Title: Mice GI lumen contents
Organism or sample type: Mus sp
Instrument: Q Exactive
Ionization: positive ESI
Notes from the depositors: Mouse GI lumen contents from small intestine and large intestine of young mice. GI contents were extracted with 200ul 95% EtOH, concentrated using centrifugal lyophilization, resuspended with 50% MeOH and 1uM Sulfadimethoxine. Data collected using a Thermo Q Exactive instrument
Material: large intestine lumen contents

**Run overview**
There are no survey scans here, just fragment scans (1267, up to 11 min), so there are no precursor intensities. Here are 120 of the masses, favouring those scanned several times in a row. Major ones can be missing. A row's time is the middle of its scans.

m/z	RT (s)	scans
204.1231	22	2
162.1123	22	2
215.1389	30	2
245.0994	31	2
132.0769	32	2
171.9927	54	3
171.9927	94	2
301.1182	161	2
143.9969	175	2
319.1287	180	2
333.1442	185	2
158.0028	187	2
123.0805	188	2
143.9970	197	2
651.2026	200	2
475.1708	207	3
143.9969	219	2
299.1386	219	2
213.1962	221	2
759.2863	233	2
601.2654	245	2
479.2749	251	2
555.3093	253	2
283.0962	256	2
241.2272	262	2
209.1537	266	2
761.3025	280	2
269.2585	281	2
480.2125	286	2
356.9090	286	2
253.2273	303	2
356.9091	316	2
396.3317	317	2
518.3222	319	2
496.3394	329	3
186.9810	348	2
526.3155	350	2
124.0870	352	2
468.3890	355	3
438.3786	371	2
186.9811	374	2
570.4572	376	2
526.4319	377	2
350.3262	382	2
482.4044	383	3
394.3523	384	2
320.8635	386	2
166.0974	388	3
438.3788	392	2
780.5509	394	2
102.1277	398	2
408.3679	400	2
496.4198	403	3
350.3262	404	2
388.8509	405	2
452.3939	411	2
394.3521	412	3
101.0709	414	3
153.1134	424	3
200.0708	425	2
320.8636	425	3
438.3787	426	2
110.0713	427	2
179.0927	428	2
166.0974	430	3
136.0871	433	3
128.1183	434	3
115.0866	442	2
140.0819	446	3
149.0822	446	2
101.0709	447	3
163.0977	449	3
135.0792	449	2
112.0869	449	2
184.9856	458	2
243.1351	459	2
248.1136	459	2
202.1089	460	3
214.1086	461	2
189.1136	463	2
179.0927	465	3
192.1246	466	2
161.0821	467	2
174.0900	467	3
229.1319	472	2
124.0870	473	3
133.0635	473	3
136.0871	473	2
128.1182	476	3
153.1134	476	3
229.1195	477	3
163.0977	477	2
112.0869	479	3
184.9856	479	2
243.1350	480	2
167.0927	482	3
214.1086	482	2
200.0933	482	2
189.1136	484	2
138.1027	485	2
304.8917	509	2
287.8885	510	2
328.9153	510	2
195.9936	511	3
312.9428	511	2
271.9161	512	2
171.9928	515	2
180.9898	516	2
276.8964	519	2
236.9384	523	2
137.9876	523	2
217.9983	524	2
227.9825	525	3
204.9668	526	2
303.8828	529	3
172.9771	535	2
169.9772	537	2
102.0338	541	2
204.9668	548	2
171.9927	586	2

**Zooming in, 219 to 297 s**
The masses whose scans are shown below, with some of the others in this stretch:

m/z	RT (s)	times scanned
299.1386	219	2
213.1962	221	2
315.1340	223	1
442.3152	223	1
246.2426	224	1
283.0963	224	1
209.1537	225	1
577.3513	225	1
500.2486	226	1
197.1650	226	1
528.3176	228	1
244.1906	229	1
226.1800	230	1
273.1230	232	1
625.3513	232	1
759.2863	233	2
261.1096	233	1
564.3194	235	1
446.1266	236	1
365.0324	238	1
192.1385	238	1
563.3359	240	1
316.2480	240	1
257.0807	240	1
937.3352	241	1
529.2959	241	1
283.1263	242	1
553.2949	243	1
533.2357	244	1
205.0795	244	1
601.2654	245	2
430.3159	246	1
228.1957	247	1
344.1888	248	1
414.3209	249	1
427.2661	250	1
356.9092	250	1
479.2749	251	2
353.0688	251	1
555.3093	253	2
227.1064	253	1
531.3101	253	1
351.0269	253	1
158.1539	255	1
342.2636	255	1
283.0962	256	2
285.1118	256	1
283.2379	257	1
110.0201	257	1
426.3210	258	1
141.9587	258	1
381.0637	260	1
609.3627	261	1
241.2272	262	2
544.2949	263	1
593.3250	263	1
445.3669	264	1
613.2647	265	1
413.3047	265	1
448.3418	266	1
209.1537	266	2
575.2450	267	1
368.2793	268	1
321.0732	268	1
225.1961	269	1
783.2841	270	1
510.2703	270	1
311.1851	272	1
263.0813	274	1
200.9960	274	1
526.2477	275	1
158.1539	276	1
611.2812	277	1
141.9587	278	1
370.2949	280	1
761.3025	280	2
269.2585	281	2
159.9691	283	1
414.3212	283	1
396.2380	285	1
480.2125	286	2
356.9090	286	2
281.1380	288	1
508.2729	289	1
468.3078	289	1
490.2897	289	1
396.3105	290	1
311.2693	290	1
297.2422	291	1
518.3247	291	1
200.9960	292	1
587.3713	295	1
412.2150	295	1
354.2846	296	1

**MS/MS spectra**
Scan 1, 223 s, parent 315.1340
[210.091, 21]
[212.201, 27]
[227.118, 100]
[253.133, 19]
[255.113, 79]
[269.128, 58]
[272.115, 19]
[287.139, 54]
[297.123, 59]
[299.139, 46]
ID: Likely formula C17H18N2O4 ([M+H]+, ion C17H19N2O4+). Class: Tetrapyrroles and derivatives.
Peak assignments: m/z 210.091 C14H12NO+ loss of C3H7NO3; m/z 227.118 C14H15N2O+ loss of C3H4O3; m/z 253.133 C16H17N2O+ loss of CH2O3; m/z 255.113 C15H15N2O2+ loss of C2H4O2; m/z 269.128 C16H17N2O2+ loss of CH2O2; m/z 272.115 C15H16N2O3+•; m/z 287.139 C16H19N2O3+ loss of CO; m/z 297.123 C17H17N2O3+ loss of H2O
Structure candidates for C17H18N2O4 [M+H]+, most likely first: C=CC1=C(C)C(=O)NC1=Cc1[nH]c(C=O)c(CCC(=O)O)c1C (0.18); C=CC1=C(C)C(=Cc2[nH]c(C=O)c(CCC(=O)O)c2C)NC1=O (0.09); something else (0.73)

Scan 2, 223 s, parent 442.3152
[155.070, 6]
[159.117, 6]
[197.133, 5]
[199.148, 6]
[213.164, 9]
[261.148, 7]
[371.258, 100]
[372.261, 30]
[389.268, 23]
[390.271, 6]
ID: Tentatively alpha-Phocaecholic acid, CC(CC(O)C(=O)O)C1CCC2C3C(O)CC4CC(O)CCC4(C)C3CC(O)C12C or a related isomer (C24H40O6, [M+NH4]+).
Peak assignments: m/z 155.070 C8H11O3+; m/z 159.117 C12H15+; m/z 197.133 C15H17+; m/z 199.148 C15H19+; m/z 213.164 C16H21+; m/z 371.258 C24H35O3+; m/z 389.268 C24H37O4+ loss of 2 H2O + NH3
Structure candidates for C24H40O6 [M+NH4]+, most likely first: alpha-Phocaecholic acid, CC(CC(O)C(=O)O)C1CCC2C3C(O)CC4CC(O)CCC4(C)C3CC(O)C12C (0.30); CC(CC(O)C(=O)O)C1CC(O)C2C3C(O)CC4CC(O)CCC4(C)C3CCC12C (0.11); 1b,3a,7b-Trihydroxy-5b-cholanoic acid, CC12CCC3C(C(O)CC4CC(O)CC(O)C43C)C1CCC2C(O)CCCC(=O)O (0.08); CC(CCC(=O)O)C1CCC2C3C(O)CC4CC(O)CCC4(CO)C3CC(O)C12C (0.04); CC(CCC(=O)O)C1(O)CCC2C3C(O)CC4CC(O)CCC4(C)C3CC(O)C21C (0.03); something else (0.44)

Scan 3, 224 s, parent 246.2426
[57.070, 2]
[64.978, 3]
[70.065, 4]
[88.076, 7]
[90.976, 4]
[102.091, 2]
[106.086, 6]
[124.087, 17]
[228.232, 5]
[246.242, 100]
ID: Ion formula C14H32NO2+; adduct and structure open. Class: Fatty Acyls.
Peak assignments: m/z 57.070 C4H9+ loss of C10H23NO2; m/z 228.232 C14H30NO+ loss of H2O; m/z 246.242 C14H32NO2+ precursor

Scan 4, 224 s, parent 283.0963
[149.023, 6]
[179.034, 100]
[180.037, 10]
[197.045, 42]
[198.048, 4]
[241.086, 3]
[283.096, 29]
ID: Likely formula C17H14O4 ([M+H]+, ion C17H15O4+).
Peak assignments: m/z 149.023 C8H5O3+ loss of C9H10O; m/z 179.034 C9H7O4+ loss of C8H8; m/z 283.096 C17H15O4+ precursor

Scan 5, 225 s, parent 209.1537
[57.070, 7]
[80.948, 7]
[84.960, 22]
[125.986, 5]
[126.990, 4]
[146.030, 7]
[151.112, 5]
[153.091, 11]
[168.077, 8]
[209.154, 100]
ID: Losses from the precursor: C4H8 to 153.091. Low-mass fragments fit 151.112 C10H15O+, 57.070 C4H9+.

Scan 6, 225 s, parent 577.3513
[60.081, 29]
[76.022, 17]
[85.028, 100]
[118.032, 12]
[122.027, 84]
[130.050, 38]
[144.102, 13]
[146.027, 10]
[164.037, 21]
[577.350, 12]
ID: Best ion formula, uncertain: C28H53N2O8S+. This ion alone may not settle the call.
Peak assignments: m/z 60.081 C3H10N+; m/z 76.022 C2H6NS+; m/z 85.028 C4H5O2+; m/z 118.032 C4H8NOS+; m/z 122.027 C3H8NO2S+; m/z 130.050 C5H8NO3+; m/z 144.102 C7H14NO2+; m/z 146.027 C5H8NO2S+; m/z 164.037 C5H10NO3S+; m/z 577.350 C28H53N2O8S+ precursor

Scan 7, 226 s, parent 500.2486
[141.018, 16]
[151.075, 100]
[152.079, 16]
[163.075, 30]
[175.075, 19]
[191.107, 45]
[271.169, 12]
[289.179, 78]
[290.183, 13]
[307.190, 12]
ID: Likely formula C24H34O10 ([M+NH4]+, ion C24H38NO10+).
Peak assignments: m/z 141.018 C6H5O4+; m/z 151.075 C9H11O2+; m/z 163.075 C10H11O2+; m/z 175.075 C11H11O2+; m/z 191.107 C12H15O2+; m/z 271.169 C18H23O2+; m/z 289.179 C18H25O3+; m/z 307.190 C18H27O4+ loss of C6H11NO6

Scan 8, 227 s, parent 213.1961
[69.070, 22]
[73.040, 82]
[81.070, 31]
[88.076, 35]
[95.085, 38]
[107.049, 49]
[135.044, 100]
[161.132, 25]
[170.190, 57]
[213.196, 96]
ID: Likely formula C12H24N2O ([M+H]+, ion C12H25N2O+). This scan alone may not settle the call.
Peak assignments: m/z 69.070 C5H9+ loss of C7H16N2O; m/z 73.040 C2H5N2O+ loss of C10H20; m/z 81.070 C6H9+ loss of C6H16N2O; m/z 88.076 C4H10NO+ loss of C8H15N; m/z 95.085 C7H11+ loss of C5H14N2O; m/z 107.049 C7H7O+; m/z 170.190 C11H24N+ loss of HNCO; m/z 213.196 C12H25N2O+ precursor

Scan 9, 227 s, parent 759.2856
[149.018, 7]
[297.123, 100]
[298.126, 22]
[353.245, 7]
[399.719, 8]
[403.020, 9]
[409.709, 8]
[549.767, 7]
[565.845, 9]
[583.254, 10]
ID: Likely formula C39H42N4O12 ([M+H]+, ion C39H43N4O12+). This scan alone may not settle the call.
Peak assignments: m/z 297.123 C17H17N2O3+

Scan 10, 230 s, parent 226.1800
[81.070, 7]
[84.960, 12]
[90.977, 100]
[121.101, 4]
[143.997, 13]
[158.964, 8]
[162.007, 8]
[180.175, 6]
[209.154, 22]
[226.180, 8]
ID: Best ion formula, uncertain: C13H24NO2+. Much of the strong signal is not assigned to this ion.

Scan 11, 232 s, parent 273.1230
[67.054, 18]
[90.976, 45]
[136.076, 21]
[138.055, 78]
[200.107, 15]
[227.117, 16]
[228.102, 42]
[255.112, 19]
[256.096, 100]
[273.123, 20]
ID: Likely formula C15H16N2O3 ([M+H]+, ion C15H17N2O3+).
Peak assignments: m/z 67.054 C5H7+; m/z 136.076 C8H10NO+ loss of C7H7NO2; m/z 138.055 C7H8NO2+ loss of C8H9NO; m/z 200.107 C13H14NO+ loss of C2H3NO2; m/z 227.117 C14H15N2O+ loss of CH2O2; m/z 228.102 C14H14NO2+ loss of CH3NO; m/z 255.112 C15H15N2O2+ loss of H2O; m/z 256.096 C15H14NO3+ loss of NH3; m/z 273.123 C15H17N2O3+ precursor

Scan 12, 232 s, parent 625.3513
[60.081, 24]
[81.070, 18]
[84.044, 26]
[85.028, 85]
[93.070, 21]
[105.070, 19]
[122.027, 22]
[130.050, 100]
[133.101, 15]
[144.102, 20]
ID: Low-mass fragments fit 144.102 C7H14NO2+, 133.101 C10H13+, 130.050 C5H8NO3+, 105.070 C8H9+, 93.070 C7H9+, 85.028 C4H5O2+, 84.044 C4H6NO+, 81.070 C6H9+, 60.081 C3H10N+. Possible markers: 85.028 (the acylcarnitine marker), 84.044 (glutamate or glutamine fragment).

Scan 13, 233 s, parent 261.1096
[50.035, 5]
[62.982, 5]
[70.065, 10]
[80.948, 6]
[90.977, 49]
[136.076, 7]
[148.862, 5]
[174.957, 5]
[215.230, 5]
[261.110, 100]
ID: Reads as inorganic or metal-containing ion.

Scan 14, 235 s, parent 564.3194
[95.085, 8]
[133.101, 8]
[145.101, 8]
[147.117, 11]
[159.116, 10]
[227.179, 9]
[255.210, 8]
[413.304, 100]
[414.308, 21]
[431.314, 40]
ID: Likely formula C27H46O9S ([M+NH4]+, ion C27H50NO9S+).

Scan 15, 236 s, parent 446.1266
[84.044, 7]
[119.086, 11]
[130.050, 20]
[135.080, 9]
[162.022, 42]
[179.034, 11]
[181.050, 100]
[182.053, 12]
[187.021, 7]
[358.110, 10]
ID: Candidate ion formulas, none certain: C22H24NO7S+ 0.52. Top candidate: [M+H]+ of C22H23NO7S. If C22H24NO7S+: assigned ions: 358.110 C19H20NO4S+, 187.021 C11H7OS+, 181.050 C9H9O4+, 179.034 C9H7O4+, 162.022 C5H8NO3S+, 135.080 C9H11O+, 130.050 C5H8NO3+, 119.086 C9H11+, 84.044 C4H6NO+.

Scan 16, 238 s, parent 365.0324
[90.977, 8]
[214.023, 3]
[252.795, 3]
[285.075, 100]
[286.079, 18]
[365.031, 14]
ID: Likely formula C16H12O8S ([M+H]+, ion C16H13O8S+).
Peak assignments: m/z 285.075 C16H13O5+ loss of SO3; m/z 365.031 C16H13O8S+ precursor

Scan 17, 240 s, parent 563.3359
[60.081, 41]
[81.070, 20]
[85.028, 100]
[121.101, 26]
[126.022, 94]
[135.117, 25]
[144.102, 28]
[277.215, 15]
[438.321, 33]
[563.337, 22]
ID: Likely formula C27H50N2O8S ([M+H]+, ion C27H51N2O8S+).
Peak assignments: m/z 60.081 C3H10N+; m/z 81.070 C6H9+; m/z 85.028 C4H5O2+; m/z 121.101 C9H13+; m/z 126.022 C2H8NO3S+; m/z 135.117 C10H15+; m/z 144.102 C7H14NO2+; m/z 438.321 C25H44NO5+ loss of C2H7NO3S; m/z 563.337 C27H51N2O8S+ precursor
Structure candidates for C27H50N2O8S [M+H]+, most likely first: C[N+](C)(C)CC(CC(=O)[O-])OC(=O)CCCCCCCC=CCCCCCCCC(=O)NCCS(=O)(=O)O (in silico) (0.19); something else (0.81)

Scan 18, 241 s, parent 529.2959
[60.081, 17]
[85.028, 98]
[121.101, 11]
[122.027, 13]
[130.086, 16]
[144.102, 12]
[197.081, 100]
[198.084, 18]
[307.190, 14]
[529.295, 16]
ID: Low-mass fragments fit 144.102 C7H14NO2+, 130.086 C6H12NO2+, 121.101 C9H13+, 85.028 C4H5O2+, 60.081 C3H10N+. Possible markers: 85.028 (the acylcarnitine marker).

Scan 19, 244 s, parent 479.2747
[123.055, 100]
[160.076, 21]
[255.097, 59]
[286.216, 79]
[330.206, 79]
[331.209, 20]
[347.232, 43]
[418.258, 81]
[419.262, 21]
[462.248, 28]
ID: Ion formula C25H39N2O7+; adduct and structure open.
Peak assignments: m/z 123.055 C6H7N2O+; m/z 160.076 C10H10NO+; m/z 255.097 C11H15N2O5+; m/z 286.216 C19H28NO+ loss of C6H11NO6; m/z 330.206 C20H28NO3+ loss of C5H11NO4; m/z 347.232 C20H31N2O3+ loss of C5H8O4; m/z 418.258 C24H36NO5+ loss of CH3NO2; m/z 462.248 C25H36NO7+ loss of NH3

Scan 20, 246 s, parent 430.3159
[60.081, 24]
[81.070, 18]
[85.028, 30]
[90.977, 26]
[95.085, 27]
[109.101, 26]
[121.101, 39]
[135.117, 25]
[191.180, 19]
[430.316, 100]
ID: [M+H]+ of CAR 16:1;O2, C23H43NO6 (rule-based lipid annotation).
Peak assignments: m/z 60.081 C3H10N+; m/z 81.070 C6H9+; m/z 85.028 C4H5O2+; m/z 95.085 C7H11+; m/z 109.101 C8H13+; m/z 121.101 C9H13+; m/z 135.117 C10H15+; m/z 191.180 C14H23+; m/z 430.316 C23H44NO6+ precursor

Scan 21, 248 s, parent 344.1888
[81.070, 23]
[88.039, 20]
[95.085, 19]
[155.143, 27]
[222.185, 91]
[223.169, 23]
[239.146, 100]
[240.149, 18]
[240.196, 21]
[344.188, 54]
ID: Likely formula C17H29NO4S ([M+H]+, ion C17H30NO4S+). Class: Carboxylic acids and derivatives.
Peak assignments: m/z 81.070 C6H9+; m/z 88.039 C3H6NO2+; m/z 95.085 C7H11+; m/z 155.143 C10H19O+ loss of C7H11NO3S; m/z 222.185 C14H24NO+ loss of C3H6O3S; m/z 223.169 C14H23O2+ loss of C3H7NO2S; m/z 239.146 C14H23OS+ loss of C3H7NO3; m/z 240.196 C14H26NO2+ loss of C3H4O2S; m/z 344.188 C17H30NO4S+ precursor

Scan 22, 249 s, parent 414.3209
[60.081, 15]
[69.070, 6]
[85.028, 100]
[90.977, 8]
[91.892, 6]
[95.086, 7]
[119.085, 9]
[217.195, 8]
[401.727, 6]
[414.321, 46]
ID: [M+H]+ of CAR 16:1;O, C23H43NO5 (rule-based lipid annotation).
Peak assignments: m/z 60.081 C3H10N+; m/z 69.070 C5H9+; m/z 85.028 C4H5O2+; m/z 95.086 C7H11+; m/z 119.085 C9H11+; m/z 217.195 C16H25+; m/z 414.321 C23H44NO5+ precursor

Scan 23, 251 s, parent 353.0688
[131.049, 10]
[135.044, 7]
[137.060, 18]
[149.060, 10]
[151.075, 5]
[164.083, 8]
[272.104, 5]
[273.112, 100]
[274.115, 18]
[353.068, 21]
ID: Likely formula C16H16O7S ([M+H]+, ion C16H17O7S+). Class: Stilbenes.
Peak assignments: m/z 131.049 C9H7O+; m/z 135.044 C8H7O2+; m/z 137.060 C8H9O2+; m/z 149.060 C9H9O2+; m/z 151.075 C9H11O2+; m/z 273.112 C16H17O4+ loss of SO3; m/z 353.068 C16H17O7S+ precursor

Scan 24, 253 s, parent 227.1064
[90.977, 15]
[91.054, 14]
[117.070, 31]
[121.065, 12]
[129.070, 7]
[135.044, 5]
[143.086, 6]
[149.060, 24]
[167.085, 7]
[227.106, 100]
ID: [M+H]+ of C15H14O2; best candidate, uncertain: Pinosylvin methyl ether, COc1cc(O)cc(C=Cc2ccccc2)c1.
Peak assignments: m/z 91.054 C7H7+ loss of C8H8O2; m/z 117.070 C9H9+ loss of C6H6O2; m/z 121.065 C8H9O+ loss of C7H6O; m/z 129.070 C10H9+ loss of C5H6O2; m/z 135.044 C8H7O2+ loss of C7H8; m/z 143.086 C11H11+ loss of C4H4O2; m/z 149.060 C9H9O2+ loss of C6H6; m/z 167.085 C13H11+ loss of C2H4O2; m/z 227.106 C15H15O2+ precursor
Structure candidates for C15H14O2 [M+H]+, most likely first: Pinosylvin methyl ether, COc1cc(O)cc(C=Cc2ccccc2)c1 (0.63); C=C1C(OC)=CC(=O)C1C=Cc1ccccc1 (0.04); 5-methoxy-2-[(E)-2-phenylethenyl]phenol, COc1ccc(C=Cc2ccccc2)c(O)c1 (0.03); something else (0.30)

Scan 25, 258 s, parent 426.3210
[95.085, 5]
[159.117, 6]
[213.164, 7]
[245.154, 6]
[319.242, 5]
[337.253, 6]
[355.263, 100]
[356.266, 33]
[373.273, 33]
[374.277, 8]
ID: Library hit: cholic acid; C24H40O5; [M+NH4]+; C1CC2C3C(O)CC4CC(O)CCC4(C)C3CC(O)C2(C)C1C(C)CCC(=O)O.
Peak assignments: m/z 95.085 C7H11+; m/z 159.117 C12H15+; m/z 213.164 C16H21+; m/z 337.253 C24H33O+; m/z 355.263 C24H35O2+; m/z 373.273 C24H37O3+ loss of 2 H2O + NH3

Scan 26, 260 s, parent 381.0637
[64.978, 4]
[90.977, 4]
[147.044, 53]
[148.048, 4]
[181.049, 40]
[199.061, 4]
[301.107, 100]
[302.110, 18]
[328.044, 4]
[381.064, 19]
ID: Losses from the precursor: SO3 to 301.107. Candidate ion formulas, none certain: C17H17O8S+ 0.51. Top candidate: [M+H]+ of C17H16O8S. If C17H17O8S+: fragments: 301.107 C17H17O5+, 199.061 C9H11O5+, 181.049 C9H9O4+, 147.044 C9H7O2+.

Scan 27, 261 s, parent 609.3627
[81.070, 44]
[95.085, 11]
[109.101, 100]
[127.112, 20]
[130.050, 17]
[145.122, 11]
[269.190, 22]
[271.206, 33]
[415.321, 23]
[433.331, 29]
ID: Ion formula C33H53O10+; adduct and structure open. Class: Steroids and steroid derivatives.
Peak assignments: m/z 81.070 C6H9+; m/z 95.085 C7H11+; m/z 109.101 C8H13+; m/z 127.112 C8H15O+; m/z 145.122 C8H17O2+; m/z 269.190 C19H25O+; m/z 271.206 C19H27O+; m/z 415.321 C27H43O3+ loss of C6H10O7; m/z 433.331 C27H45O4+ loss of C6H8O6

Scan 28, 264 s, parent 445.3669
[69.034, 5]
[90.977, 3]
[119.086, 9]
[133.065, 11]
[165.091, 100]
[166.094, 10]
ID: Likely formula C29H48O3 ([M+H]+, ion C29H49O3+). Class: Prenol lipids.
Peak assignments: m/z 69.034 C4H5O+; m/z 119.086 C9H11+; m/z 133.065 C9H9O+; m/z 165.091 C10H13O2+
Structure candidates for C29H48O3 [M+H]+, most likely first: Cc1c(C)c2c(c(C)c1O)CCC(C)(CCCC(C)CCCC(C)CCCC(C)C=O)O2 (in silico) (0.09); Cc1c(C)c2c(c(C)c1O)CCC(C)(CCCC(C)CCCC(C)CCCC1(C)CO1)O2 (in silico) (0.04); Cc1c(C)c2c(c(C)c1O)CC(=O)C(C)(CCCC(C)CCCC(C)CCCC(C)C)O2 (0.03); something else (0.84)

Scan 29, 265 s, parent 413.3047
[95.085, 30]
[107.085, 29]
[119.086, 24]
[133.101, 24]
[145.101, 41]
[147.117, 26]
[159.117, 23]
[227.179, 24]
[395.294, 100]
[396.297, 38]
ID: Ion formula C27H41O3+; adduct and structure open. Class: Steroids and steroid derivatives.
Peak assignments: m/z 95.085 C7H11+; m/z 107.085 C8H11+; m/z 119.086 C9H11+; m/z 133.101 C10H13+; m/z 145.101 C11H13+; m/z 147.117 C11H15+; m/z 159.117 C12H15+; m/z 227.179 C17H23+ loss of C10H18O3; m/z 395.294 C27H39O2+ loss of H2O

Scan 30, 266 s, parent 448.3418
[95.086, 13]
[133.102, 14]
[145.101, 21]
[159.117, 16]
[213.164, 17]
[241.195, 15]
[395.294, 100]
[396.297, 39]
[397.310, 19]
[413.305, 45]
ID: Likely formula C27H42O4 ([M+NH4]+, ion C27H46NO4+). Class: Steroids and steroid derivatives.
Peak assignments: m/z 95.086 C7H11+; m/z 133.102 C10H13+; m/z 145.101 C11H13+; m/z 159.117 C12H15+; m/z 213.164 C16H21+; m/z 241.195 C18H25+; m/z 395.294 C27H39O2+ loss of 2 H2O + NH3; m/z 413.305 C27H41O3+ loss of H2O + NH3

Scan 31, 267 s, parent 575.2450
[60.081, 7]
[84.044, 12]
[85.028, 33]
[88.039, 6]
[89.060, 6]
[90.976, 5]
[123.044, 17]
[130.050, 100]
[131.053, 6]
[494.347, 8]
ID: Low-mass fragments fit 130.050 C5H8NO3+, 123.044 C7H7O2+, 89.060 C4H9O2+, 88.039 C3H6NO2+, 85.028 C4H5O2+, 84.044 C4H6NO+, 60.081 C3H10N+. Possible markers: 85.028 (the acylcarnitine marker).

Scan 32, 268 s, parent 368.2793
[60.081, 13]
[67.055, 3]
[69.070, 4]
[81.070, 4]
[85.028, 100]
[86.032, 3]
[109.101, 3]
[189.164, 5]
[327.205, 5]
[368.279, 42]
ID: Ion formula C21H38NO4+; adduct and structure open. Class: Fatty Acyls.
Peak assignments: m/z 60.081 C3H10N+; m/z 69.070 C5H9+; m/z 81.070 C6H9+; m/z 85.028 C4H5O2+; m/z 189.164 C14H21+ loss of C7H17NO4; m/z 368.279 C21H38NO4+ precursor

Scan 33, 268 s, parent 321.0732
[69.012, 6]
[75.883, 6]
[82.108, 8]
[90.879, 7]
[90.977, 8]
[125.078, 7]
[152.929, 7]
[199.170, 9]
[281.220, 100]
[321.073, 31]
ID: Ion formula C17H14NaO5+; adduct and structure open. This ion alone may not settle the call. Much of the strong signal is not assigned to this ion.

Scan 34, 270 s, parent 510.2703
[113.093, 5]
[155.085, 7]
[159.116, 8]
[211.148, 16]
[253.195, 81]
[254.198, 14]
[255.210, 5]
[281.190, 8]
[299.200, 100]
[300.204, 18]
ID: Low-mass fragments fit 159.116 C12H15+, 155.085 C12H11+.

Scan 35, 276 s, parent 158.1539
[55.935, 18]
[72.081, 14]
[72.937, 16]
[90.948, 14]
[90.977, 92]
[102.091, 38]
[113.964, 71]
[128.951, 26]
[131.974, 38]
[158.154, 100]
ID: Likely formula C9H19NO ([M+H]+, ion C9H20NO+). Much of the strong signal is not assigned to this ion.

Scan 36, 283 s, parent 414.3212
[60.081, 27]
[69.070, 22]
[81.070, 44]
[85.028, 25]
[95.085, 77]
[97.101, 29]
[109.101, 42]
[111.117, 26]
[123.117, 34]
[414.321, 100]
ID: Ion formula C23H44NO5+; adduct and structure open.
Peak assignments: m/z 60.081 C3H10N+; m/z 69.070 C5H9+; m/z 81.070 C6H9+; m/z 85.028 C4H5O2+; m/z 95.085 C7H11+; m/z 97.101 C7H13+; m/z 109.101 C8H13+; m/z 111.117 C8H15+; m/z 123.117 C9H15+; m/z 414.321 C23H44NO5+ precursor

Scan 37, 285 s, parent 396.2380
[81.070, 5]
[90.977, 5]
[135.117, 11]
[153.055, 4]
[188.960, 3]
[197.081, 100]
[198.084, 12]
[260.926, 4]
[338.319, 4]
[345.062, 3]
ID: Ion formula C21H34NO6+; adduct and structure open.
Peak assignments: m/z 81.070 C6H9+; m/z 135.117 C10H15+; m/z 153.055 C8H9O3+; m/z 197.081 C10H13O4+ loss of C11H21NO2

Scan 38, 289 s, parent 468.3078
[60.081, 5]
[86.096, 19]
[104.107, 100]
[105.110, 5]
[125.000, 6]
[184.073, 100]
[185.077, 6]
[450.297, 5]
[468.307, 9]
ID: lysophosphatidylcholine; LPC 14:0; C22H46NO7P; [M+H]+.
Peak assignments: m/z 60.081 C3H10N+; m/z 86.096 C5H12N+; m/z 104.107 C5H14NO+; m/z 125.000 C2H6O4P+; m/z 184.073 C5H15NO4P+; m/z 450.297 C22H45NO6P+ loss of H2O; m/z 468.307 C22H47NO7P+ precursor

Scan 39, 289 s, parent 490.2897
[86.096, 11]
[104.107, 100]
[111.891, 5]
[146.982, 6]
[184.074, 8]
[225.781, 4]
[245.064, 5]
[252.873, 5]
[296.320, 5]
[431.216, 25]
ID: Comes out with scan 38, and the two masses fit one molecule, C22H46NO7P, as [M+H]+ there and [M+Na]+ here. [M+Na]+ of LPC 14:0, C22H46NO7P.
Peak assignments: m/z 86.096 C5H12N+; m/z 104.107 C5H14NO+; m/z 146.982 C2H5NaO4P+; m/z 431.216 C19H37NaO7P+ loss of C3H9N

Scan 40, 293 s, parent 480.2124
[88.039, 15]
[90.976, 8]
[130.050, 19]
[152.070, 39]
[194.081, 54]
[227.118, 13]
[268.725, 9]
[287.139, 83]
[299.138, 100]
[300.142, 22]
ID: Likely formula C26H29N3O6 ([M+H]+, ion C26H30N3O6+). Class: Tetrapyrroles and derivatives.
Peak assignments: m/z 88.039 C3H6NO2+; m/z 130.050 C5H8NO3+; m/z 152.070 C8H10NO2+; m/z 194.081 C10H12NO3+; m/z 227.118 C14H15N2O+; m/z 287.139 C16H19N2O3+ loss of C10H11NO3; m/z 299.138 C17H19N2O3+ loss of C9H11NO3
Structure candidates for C26H29N3O6 [M+H]+, most likely first: C=CC1=C(C)C(=Cc2[nH]c(Cc3[nH]c(C=O)c(C)c3CCC(=O)O)c(CCC(=O)O)c2C)NC1=O (0.22); C=CC1=C(C)C(=O)NC1=Cc1[nH]c(Cc2[nH]c(C=O)c(C)c2CCC(=O)O)c(CCC(=O)O)c1C (0.18); something else (0.60)

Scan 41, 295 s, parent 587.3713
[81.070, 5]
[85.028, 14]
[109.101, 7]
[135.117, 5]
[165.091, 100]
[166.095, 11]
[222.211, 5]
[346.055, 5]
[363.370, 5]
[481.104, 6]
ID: Low-mass fragments fit 109.101 C8H13+, 85.028 C4H5O2+, 81.070 C6H9+.

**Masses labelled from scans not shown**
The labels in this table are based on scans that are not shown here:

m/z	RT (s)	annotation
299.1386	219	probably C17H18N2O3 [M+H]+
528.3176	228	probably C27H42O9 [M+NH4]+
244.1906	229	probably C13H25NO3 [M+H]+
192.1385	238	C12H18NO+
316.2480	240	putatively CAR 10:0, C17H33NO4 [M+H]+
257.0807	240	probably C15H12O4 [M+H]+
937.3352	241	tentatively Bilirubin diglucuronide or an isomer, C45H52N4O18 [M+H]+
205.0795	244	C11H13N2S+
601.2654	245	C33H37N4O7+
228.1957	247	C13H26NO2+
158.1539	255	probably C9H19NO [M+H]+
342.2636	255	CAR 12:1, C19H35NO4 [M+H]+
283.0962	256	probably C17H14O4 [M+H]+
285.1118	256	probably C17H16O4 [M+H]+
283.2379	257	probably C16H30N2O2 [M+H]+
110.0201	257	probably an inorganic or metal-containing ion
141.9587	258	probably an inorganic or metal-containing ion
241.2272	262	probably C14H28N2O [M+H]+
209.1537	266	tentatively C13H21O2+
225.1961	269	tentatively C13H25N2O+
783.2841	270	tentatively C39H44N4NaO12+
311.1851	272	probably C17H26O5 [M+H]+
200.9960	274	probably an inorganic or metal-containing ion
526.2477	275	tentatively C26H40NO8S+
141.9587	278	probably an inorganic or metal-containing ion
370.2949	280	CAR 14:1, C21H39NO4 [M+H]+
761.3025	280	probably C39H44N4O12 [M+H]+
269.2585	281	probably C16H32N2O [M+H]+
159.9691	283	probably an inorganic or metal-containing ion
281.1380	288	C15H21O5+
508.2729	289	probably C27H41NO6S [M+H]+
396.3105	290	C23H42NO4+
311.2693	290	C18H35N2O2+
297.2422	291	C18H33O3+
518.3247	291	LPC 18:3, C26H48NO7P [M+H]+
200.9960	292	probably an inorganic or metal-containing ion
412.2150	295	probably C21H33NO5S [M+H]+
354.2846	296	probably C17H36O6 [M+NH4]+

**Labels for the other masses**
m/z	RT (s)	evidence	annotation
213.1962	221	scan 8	probably C12H24N2O [M+H]+
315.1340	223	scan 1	probably C17H18N2O4 [M+H]+
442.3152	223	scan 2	tentatively alpha-Phocaecholic acid or an isomer, C24H40O6 [M+NH4]+
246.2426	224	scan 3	C14H32NO2+
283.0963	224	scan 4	probably C17H14O4 [M+H]+
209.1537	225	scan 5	no label
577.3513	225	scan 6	tentatively C28H53N2O8S+
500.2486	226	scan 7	probably C24H34O10 [M+NH4]+
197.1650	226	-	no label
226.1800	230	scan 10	tentatively C13H24NO2+ (the spectrum may be mixed)
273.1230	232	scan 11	probably C15H16N2O3 [M+H]+
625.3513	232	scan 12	no label
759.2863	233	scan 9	probably C39H42N4O12 [M+H]+
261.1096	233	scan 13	probably an inorganic or metal-containing ion
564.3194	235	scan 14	probably C27H46O9S [M+NH4]+
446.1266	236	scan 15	no label
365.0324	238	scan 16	probably C16H12O8S [M+H]+
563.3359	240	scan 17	probably C27H50N2O8S [M+H]+
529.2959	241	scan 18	no label
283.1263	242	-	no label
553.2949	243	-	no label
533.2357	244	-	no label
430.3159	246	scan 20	CAR 16:1;O2, C23H43NO6 [M+H]+
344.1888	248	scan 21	probably C17H29NO4S [M+H]+
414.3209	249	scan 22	CAR 16:1;O, C23H43NO5 [M+H]+
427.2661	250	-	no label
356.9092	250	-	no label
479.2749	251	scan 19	C25H39N2O7+
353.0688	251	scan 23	probably C16H16O7S [M+H]+
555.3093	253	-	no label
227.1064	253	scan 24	tentatively Pinosylvin methyl ether, C15H14O2 [M+H]+
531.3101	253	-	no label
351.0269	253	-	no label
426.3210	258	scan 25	putatively cholic acid, C24H40O5 [M+NH4]+
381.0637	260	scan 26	no label
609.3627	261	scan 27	C33H53O10+
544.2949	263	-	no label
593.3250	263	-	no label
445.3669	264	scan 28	probably C29H48O3 [M+H]+
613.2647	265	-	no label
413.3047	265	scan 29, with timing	probably [M+H-H2O]+ of the molecule that gives 448.3418 (C27H42O4)
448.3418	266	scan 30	probably C27H42O4 [M+NH4]+
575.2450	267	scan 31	no label
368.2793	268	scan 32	C21H38NO4+
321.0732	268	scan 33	probably C17H14NaO5+ (the spectrum may be mixed)
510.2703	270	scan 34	no label
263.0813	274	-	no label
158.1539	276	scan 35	probably C9H19NO [M+H]+ (the spectrum may be mixed)
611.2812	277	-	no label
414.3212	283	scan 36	C23H44NO5+
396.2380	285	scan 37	C21H34NO6+
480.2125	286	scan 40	probably C26H29N3O6 [M+H]+
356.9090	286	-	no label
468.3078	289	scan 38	LPC 14:0, C22H46NO7P [M+H]+
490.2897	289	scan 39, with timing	probably [M+Na]+ of the molecule that gives 468.3078 (LPC 14:0)
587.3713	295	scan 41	no label

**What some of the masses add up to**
- At 266 s, 2 masses probably come from one molecule, C27H42O4: 448.3418 [M+NH4]+ and 413.3047 [M+H-H2O]+.
- At 289 s, 2 masses probably come from one molecule, LPC 14:0 (C22H46NO7P): 468.3078 [M+H]+ and 490.2897 [M+Na]+.